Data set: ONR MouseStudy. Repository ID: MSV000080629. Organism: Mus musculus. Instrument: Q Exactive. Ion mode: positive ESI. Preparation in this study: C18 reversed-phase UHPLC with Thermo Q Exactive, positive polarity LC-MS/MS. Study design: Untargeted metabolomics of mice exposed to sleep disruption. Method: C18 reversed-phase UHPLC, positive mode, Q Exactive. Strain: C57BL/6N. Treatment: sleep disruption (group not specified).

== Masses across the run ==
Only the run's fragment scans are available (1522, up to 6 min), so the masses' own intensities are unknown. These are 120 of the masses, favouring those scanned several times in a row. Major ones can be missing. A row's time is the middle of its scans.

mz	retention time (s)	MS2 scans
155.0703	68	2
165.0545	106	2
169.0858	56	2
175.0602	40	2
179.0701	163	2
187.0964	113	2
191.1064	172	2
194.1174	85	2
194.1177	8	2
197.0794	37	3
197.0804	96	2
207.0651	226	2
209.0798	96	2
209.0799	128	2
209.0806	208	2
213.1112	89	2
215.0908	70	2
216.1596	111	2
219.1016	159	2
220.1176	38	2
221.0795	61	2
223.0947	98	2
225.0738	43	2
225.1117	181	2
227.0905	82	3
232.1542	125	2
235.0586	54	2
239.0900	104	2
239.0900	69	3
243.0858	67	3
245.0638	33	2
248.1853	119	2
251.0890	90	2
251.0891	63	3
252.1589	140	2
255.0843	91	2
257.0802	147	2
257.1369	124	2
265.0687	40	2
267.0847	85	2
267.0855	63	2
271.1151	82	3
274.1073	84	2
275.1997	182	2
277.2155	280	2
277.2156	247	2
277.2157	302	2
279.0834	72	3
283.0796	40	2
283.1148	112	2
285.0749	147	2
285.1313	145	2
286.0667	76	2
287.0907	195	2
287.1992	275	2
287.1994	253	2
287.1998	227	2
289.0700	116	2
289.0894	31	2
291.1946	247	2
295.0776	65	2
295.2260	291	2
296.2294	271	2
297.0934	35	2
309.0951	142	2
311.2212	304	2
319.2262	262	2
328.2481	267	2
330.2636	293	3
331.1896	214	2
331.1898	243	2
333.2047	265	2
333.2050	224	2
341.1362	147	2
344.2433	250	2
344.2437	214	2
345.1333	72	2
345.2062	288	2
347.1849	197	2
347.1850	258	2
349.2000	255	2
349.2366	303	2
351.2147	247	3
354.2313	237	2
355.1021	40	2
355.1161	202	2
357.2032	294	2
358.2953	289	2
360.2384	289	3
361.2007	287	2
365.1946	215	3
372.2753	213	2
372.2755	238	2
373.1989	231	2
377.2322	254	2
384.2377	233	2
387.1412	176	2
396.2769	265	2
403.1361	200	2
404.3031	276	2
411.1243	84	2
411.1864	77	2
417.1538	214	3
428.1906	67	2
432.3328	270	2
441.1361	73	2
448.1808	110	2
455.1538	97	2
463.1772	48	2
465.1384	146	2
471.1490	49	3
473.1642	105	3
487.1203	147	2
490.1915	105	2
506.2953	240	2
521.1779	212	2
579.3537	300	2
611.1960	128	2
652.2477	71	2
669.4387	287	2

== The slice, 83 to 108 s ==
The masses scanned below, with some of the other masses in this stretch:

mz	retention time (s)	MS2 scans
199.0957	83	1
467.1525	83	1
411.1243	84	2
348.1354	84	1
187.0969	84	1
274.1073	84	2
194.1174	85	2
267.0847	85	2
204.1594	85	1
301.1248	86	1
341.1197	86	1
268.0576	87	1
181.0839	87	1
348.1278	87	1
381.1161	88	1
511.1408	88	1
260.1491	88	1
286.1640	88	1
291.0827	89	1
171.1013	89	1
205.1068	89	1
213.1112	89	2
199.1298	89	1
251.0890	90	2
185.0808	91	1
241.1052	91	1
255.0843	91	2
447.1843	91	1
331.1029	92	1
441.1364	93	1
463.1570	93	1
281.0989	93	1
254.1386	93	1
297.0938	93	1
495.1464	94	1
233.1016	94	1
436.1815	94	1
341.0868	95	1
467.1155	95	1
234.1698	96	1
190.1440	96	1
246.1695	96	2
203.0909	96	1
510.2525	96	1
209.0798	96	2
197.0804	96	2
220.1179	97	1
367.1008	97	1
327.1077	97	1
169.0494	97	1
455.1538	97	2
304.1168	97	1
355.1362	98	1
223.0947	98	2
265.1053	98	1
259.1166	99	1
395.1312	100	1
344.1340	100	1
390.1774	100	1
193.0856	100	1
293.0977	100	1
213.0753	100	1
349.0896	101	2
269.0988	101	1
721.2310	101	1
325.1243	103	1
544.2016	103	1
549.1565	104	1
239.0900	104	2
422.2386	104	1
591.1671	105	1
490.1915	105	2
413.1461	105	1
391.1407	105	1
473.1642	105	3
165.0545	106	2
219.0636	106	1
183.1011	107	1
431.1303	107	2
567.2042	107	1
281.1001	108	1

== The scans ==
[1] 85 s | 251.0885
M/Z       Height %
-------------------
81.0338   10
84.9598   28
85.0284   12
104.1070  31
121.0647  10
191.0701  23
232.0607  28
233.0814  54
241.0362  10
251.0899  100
Ion C11H16NaO5+, likely [M+Na]+ of C11H16O5; structure open. This ion alone may not settle the call.
Peak formulas, by exact mass: 251.0899 = precursor | 191.0701 = C11H11O3+ | 121.0647 = C8H9O+ | 85.0284 = C4H5O2+ | 81.0338 = C5H5O+

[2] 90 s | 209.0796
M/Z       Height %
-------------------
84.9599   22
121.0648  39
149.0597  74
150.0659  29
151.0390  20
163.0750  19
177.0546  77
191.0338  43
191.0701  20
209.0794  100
Ion formula probably C11H13O4+.
Peak formulas, by exact mass: 209.0794 = precursor | 191.0701 = C11H11O3+ | 177.0546 = C10H9O3+ | 163.0750 = C10H11O2+ | 151.0390 = C8H7O3+ | 149.0597 = C9H9O2+ | 121.0648 = C8H9O+
Possible structures (probability): 0.26 Genipin, COC(=O)C1=COC(O)C2C(CO)=CCC12 as [M+H-H2O]+ | 0.10 COC(=O)C1=COC2OCC3=CCC1C32 as [M+H]+ | 0.07 Sinapaldehyde, COc1cc(C=CC=O)cc(OC)c1O as [M+H]+ | 0.57 none of these

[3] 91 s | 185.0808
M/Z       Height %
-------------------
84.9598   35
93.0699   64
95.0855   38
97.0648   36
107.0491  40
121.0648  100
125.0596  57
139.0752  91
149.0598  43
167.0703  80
Ion C9H13O4+, likely [M+H]+ of C9H12O4; structure open.
Peak formulas, by exact mass: 167.0703 = C9H11O3+ | 149.0598 = C9H9O2+ | 139.0752 = C8H11O2+ | 125.0596 = C7H9O2+ | 121.0648 = C8H9O+ | 107.0491 = C7H7O+ | 97.0648 = C6H9O+ | 95.0855 = C7H11+ | 93.0699 = C7H9+

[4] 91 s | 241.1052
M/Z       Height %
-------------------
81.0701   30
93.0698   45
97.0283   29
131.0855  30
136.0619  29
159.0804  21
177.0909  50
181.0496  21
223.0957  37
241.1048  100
Mass differences fit H2O to 223.0957. Low-mass fragments fit 131.0855 C10H11+, 93.0698 C7H9+, 81.0701 C6H9+. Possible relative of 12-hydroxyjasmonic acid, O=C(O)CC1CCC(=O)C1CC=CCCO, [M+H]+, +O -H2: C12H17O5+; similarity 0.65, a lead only.

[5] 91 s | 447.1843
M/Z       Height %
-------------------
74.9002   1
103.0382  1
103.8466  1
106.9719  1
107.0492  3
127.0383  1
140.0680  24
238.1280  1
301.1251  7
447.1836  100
Mass differences fit C6H10O4 to 301.1251. Low-mass fragments fit 103.0382 C4H7O3+.

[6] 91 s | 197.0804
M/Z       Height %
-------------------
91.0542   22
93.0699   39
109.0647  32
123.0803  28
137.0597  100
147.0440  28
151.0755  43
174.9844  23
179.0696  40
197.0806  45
Ion formula C10H13O4+; adduct and structure open.
Peak formulas, by exact mass: 197.0806 = precursor | 179.0696 = C10H11O3+ | 151.0755 = C9H11O2+ | 147.0440 = C9H7O2+ | 137.0597 = C8H9O2+ | 123.0803 = C8H11O+ | 109.0647 = C7H9O+ | 93.0699 = C7H9+ | 91.0542 = C7H7+

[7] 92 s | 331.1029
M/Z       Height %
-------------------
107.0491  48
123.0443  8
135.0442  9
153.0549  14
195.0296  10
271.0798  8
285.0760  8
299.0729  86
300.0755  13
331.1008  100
Low-mass fragments fit 153.0549 C8H9O3+, 123.0443 C7H7O2+.

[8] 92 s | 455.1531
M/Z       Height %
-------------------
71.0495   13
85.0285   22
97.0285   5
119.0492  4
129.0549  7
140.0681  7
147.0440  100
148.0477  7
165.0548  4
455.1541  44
Ion formula C21H27O11+; adduct and structure open.
Peak formulas, by exact mass: 455.1541 = precursor | 165.0548 = C9H9O3+ | 147.0440 = C9H7O2+ | 129.0549 = C6H9O3+ | 97.0285 = C5H5O2+ | 85.0285 = C4H5O2+ | 71.0495 = C4H7O+

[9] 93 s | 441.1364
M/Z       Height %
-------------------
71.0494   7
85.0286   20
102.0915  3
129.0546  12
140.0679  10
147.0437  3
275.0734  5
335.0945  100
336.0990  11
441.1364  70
Ion C18H26NaO11+, likely [M+Na]+ of C18H26O11; structure open.
Peak formulas, by exact mass: 441.1364 = precursor | 335.0945 = C11H20NaO10+ | 275.0734 = C9H16NaO8+ | 129.0546 = C6H9O3+ | 85.0286 = C4H5O2+ | 71.0494 = C4H7O+

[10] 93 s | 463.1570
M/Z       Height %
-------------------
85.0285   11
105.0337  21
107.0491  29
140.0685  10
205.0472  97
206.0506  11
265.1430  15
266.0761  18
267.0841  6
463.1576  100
Ion C21H28NaO10+, likely [M+Na]+ of C21H28O10; structure open.
Peak formulas, by exact mass: 463.1576 = precursor | 267.0841 = C11H16NaO6+ | 266.0761 = C11H15NaO6+• | 265.1430 = C15H21O4+ | 205.0472 = C9H10NaO4+ | 107.0491 = C7H7O+ | 105.0337 = C7H5O+ | 85.0285 = C4H5O2+
Possible structures for C21H28O10 [M+Na]+ (probability): 0.19 COc1cc(C(O)C(CO)Oc2c(OC)cc(C(O)C(O)CO)cc2OC)ccc1O | 0.81 none of these

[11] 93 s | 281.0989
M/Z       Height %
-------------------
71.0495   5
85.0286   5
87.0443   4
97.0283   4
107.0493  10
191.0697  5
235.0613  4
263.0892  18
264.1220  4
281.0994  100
Ion formula probably C12H18NaO6+.
Peak formulas, by exact mass: 281.0994 = precursor | 263.0892 = C12H16NaO5+ | 191.0697 = C11H11O3+ | 107.0493 = C7H7O+ | 97.0283 = C5H5O2+ | 87.0443 = C4H7O2+ | 85.0286 = C4H5O2+ | 71.0495 = C4H7O+

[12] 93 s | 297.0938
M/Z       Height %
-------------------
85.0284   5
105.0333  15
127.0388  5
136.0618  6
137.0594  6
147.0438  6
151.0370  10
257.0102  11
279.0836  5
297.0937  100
Ion formula probably C12H18NaO7+.
Peak formulas, by exact mass: 297.0937 = precursor | 279.0836 = C12H16NaO6+ | 151.0370 = C6H8NaO3+ | 147.0438 = C9H7O2+ | 137.0594 = C8H9O2+ | 127.0388 = C6H7O3+ | 105.0333 = C7H5O+ | 85.0284 = C4H5O2+

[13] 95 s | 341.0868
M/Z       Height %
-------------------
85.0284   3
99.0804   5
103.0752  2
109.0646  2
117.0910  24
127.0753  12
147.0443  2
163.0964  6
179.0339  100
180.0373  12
[M+H]+ of C15H16O9; probably Esculin, O=c1ccc2cc(OC3OC(CO)C(O)C(O)C3O)c(O)cc2o1 or a near isomer. Likely class: Coumarins and derivatives.
Peak formulas, by exact mass: 179.0339 = C9H7O4+ | 127.0753 = C7H11O2+ | 99.0804 = C6H11O+

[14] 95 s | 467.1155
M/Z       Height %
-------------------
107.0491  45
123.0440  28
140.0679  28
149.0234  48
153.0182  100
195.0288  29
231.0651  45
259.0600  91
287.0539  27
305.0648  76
[M+H]+ of C21H22O12: Taxifolin 7-glucoside, O=C1c2c(O)cc(OC3OC(CO)C(O)C(O)C3O)cc2OC(c2ccc(O)c(O)c2)C1O, or an isomer much like it. Likely class: Flavonoids.
Peak formulas, by exact mass: 305.0648 = C15H13O7+ | 287.0539 = C15H11O6+ | 259.0600 = C14H11O5+ | 231.0651 = C13H11O4+ | 195.0288 = C9H7O5+ | 153.0182 = C7H5O4+ | 149.0234 = C8H5O3+ | 123.0440 = C7H7O2+ | 107.0491 = C7H7O+
Possible structures for C21H22O12 [M+H]+ (probability): 0.09 Taxifolin 7-glucoside, O=C1c2c(O)cc(OC3OC(CO)C(O)C(O)C3O)cc2OC(c2ccc(O)c(O)c2)C1O | 0.05 Taxifolin-3-glucoside, O=C1c2c(O)cc(O)cc2OC(c2ccc(O)c(O)c2)C1OC1OC(CO)C(O)C(O)C1O | 0.04 O=C1c2c(O)cc(O)cc2OC(c2ccc(O)c(OC3OC(CO)C(O)C(O)C3O)c2)C1O | 0.82 none of these

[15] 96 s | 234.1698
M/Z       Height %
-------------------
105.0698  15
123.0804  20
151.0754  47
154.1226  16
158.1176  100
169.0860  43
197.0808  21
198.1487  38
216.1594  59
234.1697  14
Ion C11H24NO4+, likely [M+H]+ of C11H23NO4; structure open.
Peak formulas, by exact mass: 234.1697 = precursor | 216.1594 = C11H22NO3+ | 198.1487 = C11H20NO2+ | 158.1176 = C8H16NO2+ | 154.1226 = C9H16NO+ | 123.0804 = C8H11O+ | 105.0698 = C8H9+
Possible structures for C11H23NO4 [M+H]+ (probability): 0.10 Sinbaglustat, CCCCCN1CC(O)C(O)C(O)C1CO | 0.90 none of these

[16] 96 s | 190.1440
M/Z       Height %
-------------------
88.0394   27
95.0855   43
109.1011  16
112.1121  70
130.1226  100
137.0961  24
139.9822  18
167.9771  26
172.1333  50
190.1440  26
Ion C9H20NO3+, likely [M+H]+ of C9H19NO3; structure open. Likely class: Carboxylic acids and derivatives.
Peak formulas, by exact mass: 190.1440 = precursor | 172.1333 = C9H18NO2+ | 137.0961 = C9H13O+ | 130.1226 = C7H16NO+ | 112.1121 = C7H14N+ | 109.1011 = C8H13+ | 95.0855 = C7H11+ | 88.0394 = C3H6NO2+
Possible structures for C9H19NO3 [M+H]+ (probability): 0.13 CCCCCC(O)C(N)CC(=O)O (in silico) | 0.87 none of these

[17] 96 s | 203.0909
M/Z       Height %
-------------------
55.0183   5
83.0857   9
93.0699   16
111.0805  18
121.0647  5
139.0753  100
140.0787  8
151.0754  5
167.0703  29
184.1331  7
Ion C9H15O5+, likely [M+H]+ of C9H14O5; structure open.
Peak formulas, by exact mass: 167.0703 = C9H11O3+ | 139.0753 = C8H11O2+ | 121.0647 = C8H9O+ | 111.0805 = C7H11O+ | 93.0699 = C7H9+ | 83.0857 = C6H11+ | 55.0183 = C3H3O+

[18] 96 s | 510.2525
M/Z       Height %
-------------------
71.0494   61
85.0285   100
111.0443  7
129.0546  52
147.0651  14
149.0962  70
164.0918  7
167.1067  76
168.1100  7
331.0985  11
Ion C22H40NO12+, likely [M+NH4]+ of C22H36O12; structure open.
Peak formulas, by exact mass: 167.1067 = C10H15O2+ | 164.0918 = C6H14NO4+ | 149.0962 = C10H13O+ | 147.0651 = C6H11O4+ | 129.0546 = C6H9O3+ | 111.0443 = C6H7O2+ | 85.0285 = C4H5O2+ | 71.0494 = C4H7O+

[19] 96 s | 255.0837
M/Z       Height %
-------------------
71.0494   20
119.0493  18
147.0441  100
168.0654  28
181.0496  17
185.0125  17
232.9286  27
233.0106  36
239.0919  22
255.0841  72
Ion C10H16NaO6+, likely [M+Na]+ of C10H16O6; structure open. This ion alone may not settle the call.
Peak formulas, by exact mass: 255.0841 = precursor | 181.0496 = C9H9O4+ | 147.0441 = C9H7O2+ | 119.0493 = C8H7O+ | 71.0494 = C4H7O+

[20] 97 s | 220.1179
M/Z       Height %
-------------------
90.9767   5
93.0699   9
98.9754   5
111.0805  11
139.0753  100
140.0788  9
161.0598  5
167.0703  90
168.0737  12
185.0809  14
Comes out with scan 17, and the two masses fit one molecule, C9H14O5, as [M+H]+ there and [M+NH4]+ here. That would make the ion C9H18NO5+.
Peak formulas, by exact mass: 185.0809 = C9H13O4+ | 167.0703 = C9H11O3+ | 139.0753 = C8H11O2+ | 111.0805 = C7H11O+ | 93.0699 = C7H9+
Possible structures for C9H14O5 [M+NH4]+ (probability): 0.05 4-oxononanedioic acid, O=C(O)CCCCC(=O)CCC(=O)O | 0.05 5-oxononanedioic acid, O=C(O)CCCC(=O)CCCC(=O)O | 0.90 none of these

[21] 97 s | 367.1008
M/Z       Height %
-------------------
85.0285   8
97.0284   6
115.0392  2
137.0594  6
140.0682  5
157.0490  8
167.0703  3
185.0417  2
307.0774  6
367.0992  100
Low-mass fragments fit 115.0392 C5H7O3+, 85.0285 C4H5O2+.

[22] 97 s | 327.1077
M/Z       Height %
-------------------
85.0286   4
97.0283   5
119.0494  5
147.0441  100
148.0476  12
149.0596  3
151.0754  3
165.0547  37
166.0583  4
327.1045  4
[M+H]+ of C15H18O8; probably Coumaroyl Hexoside, O=C(C=Cc1ccc(O)cc1)OC1OC(CO)C(O)C(O)C1O or a near isomer. Likely class: Cinnamic acids and derivatives.
Peak formulas, by exact mass: 327.1045 = precursor | 165.0547 = C9H9O3+ | 147.0441 = C9H7O2+ | 119.0494 = C8H7O+ | 97.0283 = C5H5O2+
Possible structures for C15H18O8 [M+H]+ (probability): 0.32 Coumaroyl Hexoside, O=C(C=Cc1ccc(O)cc1)OC1OC(CO)C(O)C(O)C1O | 0.07 O=C(O)C=Cc1ccc(OC2OC(CO)C(O)C(O)C2O)cc1 | 0.04 O=C(C=Cc1ccccc1O)OC1OC(CO)C(O)C(O)C1O | 0.03 O=C(C=Cc1ccc(O)cc1)OCC1OC(O)C(O)C(O)C1O | 0.03 O=c1ccc2c(o1)CC(OC1OC(CO)C(O)C(O)C1O)C=C2 | 0.51 none of these

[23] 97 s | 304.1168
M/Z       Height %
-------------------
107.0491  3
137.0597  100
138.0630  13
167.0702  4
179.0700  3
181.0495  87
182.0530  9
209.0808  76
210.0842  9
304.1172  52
Tentative formulas, best first: C16H18NO5+, score 0.76. The first would be C16H17NO5 as [M+H]+. Assuming C16H18NO5+: fragment formulas: 209.0808 C11H13O4+, 181.0495 C9H9O4+, 137.0597 C8H9O2+.

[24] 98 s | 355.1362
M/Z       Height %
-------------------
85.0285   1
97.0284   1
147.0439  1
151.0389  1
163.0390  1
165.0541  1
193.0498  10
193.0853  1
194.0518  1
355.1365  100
Ion formula probably C15H24NaO8+.
Peak formulas, by exact mass: 355.1365 = precursor | 193.0853 = C11H13O3+ | 193.0498 = C10H9O4+ | 165.0541 = C9H9O3+ | 163.0390 = C9H7O3+ | 151.0389 = C8H7O3+ | 147.0439 = C9H7O2+ | 97.0284 = C5H5O2+ | 85.0285 = C4H5O2+

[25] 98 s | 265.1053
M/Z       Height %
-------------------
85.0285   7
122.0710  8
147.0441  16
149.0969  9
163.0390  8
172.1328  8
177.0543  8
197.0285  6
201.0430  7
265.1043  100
Ion formula probably C12H18NaO5+. This ion alone may not settle the call.
Peak formulas, by exact mass: 265.1043 = precursor | 177.0543 = C10H9O3+ | 163.0390 = C9H7O3+ | 149.0969 = C10H13O+ | 147.0441 = C9H7O2+ | 85.0285 = C4H5O2+

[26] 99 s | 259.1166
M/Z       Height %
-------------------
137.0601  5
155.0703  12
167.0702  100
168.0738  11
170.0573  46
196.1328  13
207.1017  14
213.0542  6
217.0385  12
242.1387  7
Ion C12H19O6+, likely [M+H]+ of C12H18O6; structure open.
Peak formulas, by exact mass: 170.0573 = C8H10O4+• | 167.0702 = C9H11O3+ | 155.0703 = C8H11O3+ | 137.0601 = C8H9O2+

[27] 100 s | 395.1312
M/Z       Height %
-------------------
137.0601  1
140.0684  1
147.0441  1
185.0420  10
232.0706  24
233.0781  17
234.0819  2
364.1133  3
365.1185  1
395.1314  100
Level 2: Syringin | C17H24O9 | [M+Na]+ | C(O)C=Cc1cc(OC)c(OC2OC(CO)C(O)C(O)C2O)c(OC)c1 No standard was run, so an isomer is possible. Compound class: Organic oxygen compounds > Organooxygen compounds.
Peak formulas, by exact mass: 395.1314 = precursor | 364.1133 = C16H21NaO8+• | 233.0781 = C11H14NaO4+ | 232.0706 = C11H13NaO4+• | 185.0420 = C6H10NaO5+

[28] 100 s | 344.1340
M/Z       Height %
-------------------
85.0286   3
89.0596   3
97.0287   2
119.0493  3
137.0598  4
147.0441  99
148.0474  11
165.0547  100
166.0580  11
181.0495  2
Elutes with scan 22, and together they fit one molecule, C15H18O8, as [M+H]+ there and [M+NH4]+ here. That would make the ion C15H22NO8+.
Peak formulas, by exact mass: 165.0547 = C9H9O3+ | 147.0441 = C9H7O2+

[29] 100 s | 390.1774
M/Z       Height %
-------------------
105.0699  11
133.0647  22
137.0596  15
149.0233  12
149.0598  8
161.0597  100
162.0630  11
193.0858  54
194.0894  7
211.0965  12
Elutes with scan 27, and together they fit one molecule, C17H24O9, as [M+Na]+ there and [M+NH4]+ here. Putatively Syringin (C17H24O9, [M+NH4]+): COc1cc(C=CCO)cc(OC)c1OC1OC(CO)C(O)C(O)C1O Isomers are not excluded. Class: Organic oxygen compounds > Organooxygen compounds.
Peak formulas, by exact mass: 211.0965 = C11H15O4+ | 193.0858 = C11H13O3+ | 161.0597 = C10H9O2+ | 149.0598 = C9H9O2+ | 133.0647 = C9H9O+ | 105.0699 = C8H9+

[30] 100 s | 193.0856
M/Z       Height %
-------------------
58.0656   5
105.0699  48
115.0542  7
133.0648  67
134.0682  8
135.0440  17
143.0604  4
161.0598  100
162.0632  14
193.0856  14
Ion formula C11H13O3+; adduct and structure open.
Peak formulas, by exact mass: 193.0856 = precursor | 161.0598 = C10H9O2+ | 135.0440 = C8H7O2+ | 133.0648 = C9H9O+ | 115.0542 = C9H7+ | 105.0699 = C8H9+

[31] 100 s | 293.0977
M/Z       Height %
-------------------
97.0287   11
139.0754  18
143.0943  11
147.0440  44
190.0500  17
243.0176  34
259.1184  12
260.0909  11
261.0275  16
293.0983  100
Ion formula probably C13H18NaO6+. A better scan would help confirm this.
Peak formulas, by exact mass: 293.0983 = precursor | 147.0440 = C9H7O2+ | 139.0754 = C8H11O2+ | 97.0287 = C5H5O2+

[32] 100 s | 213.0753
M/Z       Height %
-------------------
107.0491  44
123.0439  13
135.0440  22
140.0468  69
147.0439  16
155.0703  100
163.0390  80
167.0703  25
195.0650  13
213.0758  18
Likely Danielone, COc1cc(C(=O)CO)cc(OC)c1O (C10H12O5, [M+H]+). Likely class: Organooxygen compounds.
Peak formulas, by exact mass: 213.0758 = precursor | 195.0650 = C10H11O4+ | 167.0703 = C9H11O3+ | 163.0390 = C9H7O3+ | 155.0703 = C8H11O3+ (piece *c1cc(OC)c(O)c(OC)c1) | 147.0439 = C9H7O2+ | 140.0468 = C7H8O3+• | 135.0440 = C8H7O2+ methylenedioxybenzyl or methoxybenzoyl | 123.0439 = C7H7O2+ | 107.0491 = C7H7O+
Possible structures for C10H12O5 [M+H]+ (probability): 0.72 Danielone, COc1cc(C(=O)CO)cc(OC)c1O | 0.28 none of these

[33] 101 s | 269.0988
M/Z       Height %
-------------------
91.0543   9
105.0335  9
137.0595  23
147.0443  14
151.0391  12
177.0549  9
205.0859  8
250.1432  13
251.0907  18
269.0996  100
Ion formula C11H18NaO6+; adduct and structure open. This ion alone may not settle the call.
Peak formulas, by exact mass: 269.0996 = precursor | 177.0549 = C10H9O3+ | 151.0391 = C8H7O3+ | 147.0443 = C9H7O2+ | 137.0595 = C8H9O2+ | 105.0335 = C7H5O+ | 91.0543 = C7H7+

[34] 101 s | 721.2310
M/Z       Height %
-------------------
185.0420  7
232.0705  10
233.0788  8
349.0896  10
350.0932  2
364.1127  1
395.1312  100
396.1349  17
Ion C32H42NaO17+, likely [M+Na]+ of C32H42O17; structure open. Likely class: Prenol lipids.
Peak formulas, by exact mass: 233.0788 = C11H14NaO4+ | 185.0420 = C6H10NaO5+

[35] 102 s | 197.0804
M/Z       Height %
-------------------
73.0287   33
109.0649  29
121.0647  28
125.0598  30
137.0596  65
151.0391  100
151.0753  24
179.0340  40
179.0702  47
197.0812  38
Ion C10H13O4+, likely [M+H]+ of C10H12O4; structure open.
Peak formulas, by exact mass: 197.0812 = precursor | 179.0702 = C10H11O3+ | 151.0753 = C9H11O2+ | 151.0391 = C8H7O3+ | 137.0596 = C8H9O2+ | 125.0598 = C7H9O2+ | 121.0647 = C8H9O+ | 109.0649 = C7H9O+ | 73.0287 = C3H5O2+

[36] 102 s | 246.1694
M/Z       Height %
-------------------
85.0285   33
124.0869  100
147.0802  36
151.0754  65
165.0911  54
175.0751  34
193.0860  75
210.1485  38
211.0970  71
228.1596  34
Ion formula probably C12H24NO4+.
Peak formulas, by exact mass: 228.1596 = C12H22NO3+ | 210.1485 = C12H20NO2+ | 165.0911 = C10H13O2+ | 151.0754 = C9H11O2+ | 147.0802 = C10H11O+ | 85.0285 = C4H5O2+

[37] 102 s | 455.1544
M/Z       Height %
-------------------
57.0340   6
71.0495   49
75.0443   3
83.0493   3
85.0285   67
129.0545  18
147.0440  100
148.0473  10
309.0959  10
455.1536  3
Ion formula C21H27O11+; adduct and structure open.
Peak formulas, by exact mass: 455.1536 = precursor | 309.0959 = C15H17O7+ | 147.0440 = C9H7O2+ | 129.0545 = C6H9O3+ | 85.0285 = C4H5O2+ | 71.0495 = C4H7O+ | 57.0340 = C3H5O+

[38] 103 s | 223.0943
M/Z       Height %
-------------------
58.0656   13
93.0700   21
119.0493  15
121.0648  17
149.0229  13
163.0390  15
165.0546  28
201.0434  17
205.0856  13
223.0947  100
Ion formula probably C10H16NaO4+. A better scan would help confirm this.

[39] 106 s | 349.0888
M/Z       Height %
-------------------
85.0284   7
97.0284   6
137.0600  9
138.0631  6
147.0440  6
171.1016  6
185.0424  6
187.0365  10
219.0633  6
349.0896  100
Comes out with scan 22, and together they fit one molecule, C15H18O8, as [M+H]+ there and [M+Na]+ here. Going by this scan only: [M+Na]+ of C15H18O8; a weak lead is O=C(O)C=Cc1ccc(OC2OC(CO)C(O)C(O)C2O)cc1 or something close to it.
Peak formulas, by exact mass: 349.0896 = precursor | 219.0633 = C10H12NaO4+ | 187.0365 = C9H8NaO3+ | 185.0424 = C6H10NaO5+ | 171.1016 = C9H15O3+ | 147.0440 = C9H7O2+ | 137.0600 = C8H9O2+ | 97.0284 = C5H5O2+ | 85.0284 = C4H5O2+

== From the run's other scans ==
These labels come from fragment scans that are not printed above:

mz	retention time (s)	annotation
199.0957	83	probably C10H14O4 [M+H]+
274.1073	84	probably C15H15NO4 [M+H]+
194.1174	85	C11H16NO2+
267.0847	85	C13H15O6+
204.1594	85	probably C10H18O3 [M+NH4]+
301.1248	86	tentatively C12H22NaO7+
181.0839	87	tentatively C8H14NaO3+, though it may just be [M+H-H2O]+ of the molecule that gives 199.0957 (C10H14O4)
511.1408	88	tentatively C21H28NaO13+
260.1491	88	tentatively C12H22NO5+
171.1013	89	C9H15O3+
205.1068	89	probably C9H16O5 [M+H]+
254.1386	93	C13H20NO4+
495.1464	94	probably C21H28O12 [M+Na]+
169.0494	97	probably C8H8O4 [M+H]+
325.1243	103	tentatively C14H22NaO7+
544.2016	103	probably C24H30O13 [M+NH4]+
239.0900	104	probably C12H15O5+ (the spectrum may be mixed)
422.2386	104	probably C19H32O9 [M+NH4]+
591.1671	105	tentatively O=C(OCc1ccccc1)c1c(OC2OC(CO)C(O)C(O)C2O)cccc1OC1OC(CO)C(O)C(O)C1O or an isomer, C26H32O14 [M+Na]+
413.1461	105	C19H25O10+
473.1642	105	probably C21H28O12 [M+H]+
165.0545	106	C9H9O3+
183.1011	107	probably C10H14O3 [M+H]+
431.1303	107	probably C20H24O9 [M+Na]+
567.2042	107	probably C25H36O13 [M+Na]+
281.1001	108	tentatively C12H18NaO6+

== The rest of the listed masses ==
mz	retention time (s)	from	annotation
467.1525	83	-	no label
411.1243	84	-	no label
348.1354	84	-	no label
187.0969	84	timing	probably [M+H-H2O]+ of the molecule that gives 205.1068 (C9H16O5)
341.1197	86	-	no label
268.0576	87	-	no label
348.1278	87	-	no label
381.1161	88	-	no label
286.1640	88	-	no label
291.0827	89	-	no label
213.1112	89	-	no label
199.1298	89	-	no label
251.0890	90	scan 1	probably C11H16O5 [M+Na]+
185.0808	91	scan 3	probably C9H12O4 [M+H]+
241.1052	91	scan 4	no label
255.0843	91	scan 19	probably C10H16O6 [M+Na]+
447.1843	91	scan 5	no label
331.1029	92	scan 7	no label
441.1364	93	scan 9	probably C18H26O11 [M+Na]+
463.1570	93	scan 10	probably C21H28O10 [M+Na]+
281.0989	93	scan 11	tentatively C12H18NaO6+
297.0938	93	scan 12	tentatively C12H18NaO7+
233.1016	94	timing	probably [M+H]+ of the molecule that gives 255.0843 (C10H16O6)
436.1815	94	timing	probably [M+NH4]+ of the molecule that gives 441.1364 (C18H26O11)
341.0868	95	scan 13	likely Esculin or an isomer, C15H16O9 [M+H]+
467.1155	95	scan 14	Taxifolin 7-glucoside or an isomer, C21H22O12 [M+H]+
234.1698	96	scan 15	probably C11H23NO4 [M+H]+
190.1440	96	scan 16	probably C9H19NO3 [M+H]+
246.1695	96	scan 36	tentatively C12H24NO4+
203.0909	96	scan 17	probably C9H14O5 [M+H]+
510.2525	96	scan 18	probably C22H36O12 [M+NH4]+
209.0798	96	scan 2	tentatively C11H13O4+
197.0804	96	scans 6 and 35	probably C10H12O4 [M+H]+
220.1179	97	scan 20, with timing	probably [M+NH4]+ of the molecule that gives 203.0909 (C9H14O5)
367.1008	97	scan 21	no label
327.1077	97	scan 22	likely Coumaroyl Hexoside or an isomer, C15H18O8 [M+H]+
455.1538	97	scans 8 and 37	C21H27O11+
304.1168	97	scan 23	no label
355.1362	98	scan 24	tentatively C15H24NaO8+
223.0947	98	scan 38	tentatively C10H16NaO4+
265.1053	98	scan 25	tentatively C12H18NaO5+
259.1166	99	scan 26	probably C12H18O6 [M+H]+
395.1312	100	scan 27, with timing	probably [M+Na]+ of the molecule that gives 390.1774 (putatively Syringin or an isomer)
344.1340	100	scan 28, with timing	probably [M+NH4]+ of the molecule that gives 327.1077 (likely Coumaroyl Hexoside or an isomer)
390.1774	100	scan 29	putatively Syringin or an isomer, C17H24O9 [M+NH4]+
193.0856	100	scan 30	C11H13O3+
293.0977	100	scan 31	tentatively C13H18NaO6+
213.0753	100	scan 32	likely Danielone, C10H12O5 [M+H]+
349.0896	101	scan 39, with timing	tentatively O=C(O)C=Cc1ccc(OC2OC(CO)C(O)C(O)C2O)cc1 or an isomer, C15H18O8 [M+Na]+, though it may just be [M+Na]+ of the molecule that gives 327.1077 (likely Coumaroyl Hexoside or an isomer)
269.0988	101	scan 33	probably C11H18NaO6+
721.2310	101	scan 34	probably C32H42O17 [M+Na]+
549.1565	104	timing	probably [M+Na]+ of the molecule that gives 544.2016 (C24H30O13)
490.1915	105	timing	probably [M+NH4]+ of the molecule that gives 473.1642 (C21H28O12)
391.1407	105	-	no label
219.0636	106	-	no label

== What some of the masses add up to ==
- At 89 s, 2 masses probably come from one molecule, C9H16O5: 205.1068 [M+H]+ and 187.0969 [M+H-H2O]+.
- At 91 s, 2 masses probably come from one molecule, C10H16O6: 255.0843 [M+Na]+ and 233.1016 [M+H]+.
- At 93 s, 2 masses probably come from one molecule, C18H26O11: 441.1364 [M+Na]+ and 436.1815 [M+NH4]+.
- At 96 s, 2 masses probably come from one molecule, C9H14O5: 203.0909 [M+H]+ and 220.1179 [M+NH4]+.
- At 97 s, 2 masses probably come from one molecule, likely Coumaroyl Hexoside or an isomer (C15H18O8): 327.1077 [M+H]+ and 344.1340 [M+NH4]+.
- At 100 s, 2 masses probably come from one molecule, putatively Syringin or an isomer (C17H24O9): 390.1774 [M+NH4]+ and 395.1312 [M+Na]+.
- At 103 s, 2 masses probably come from one molecule, C24H30O13: 544.2016 [M+NH4]+ and 549.1565 [M+Na]+.
- At 105 s, 2 masses probably come from one molecule, C21H28O12: 473.1642 [M+H]+ and 490.1915 [M+NH4]+.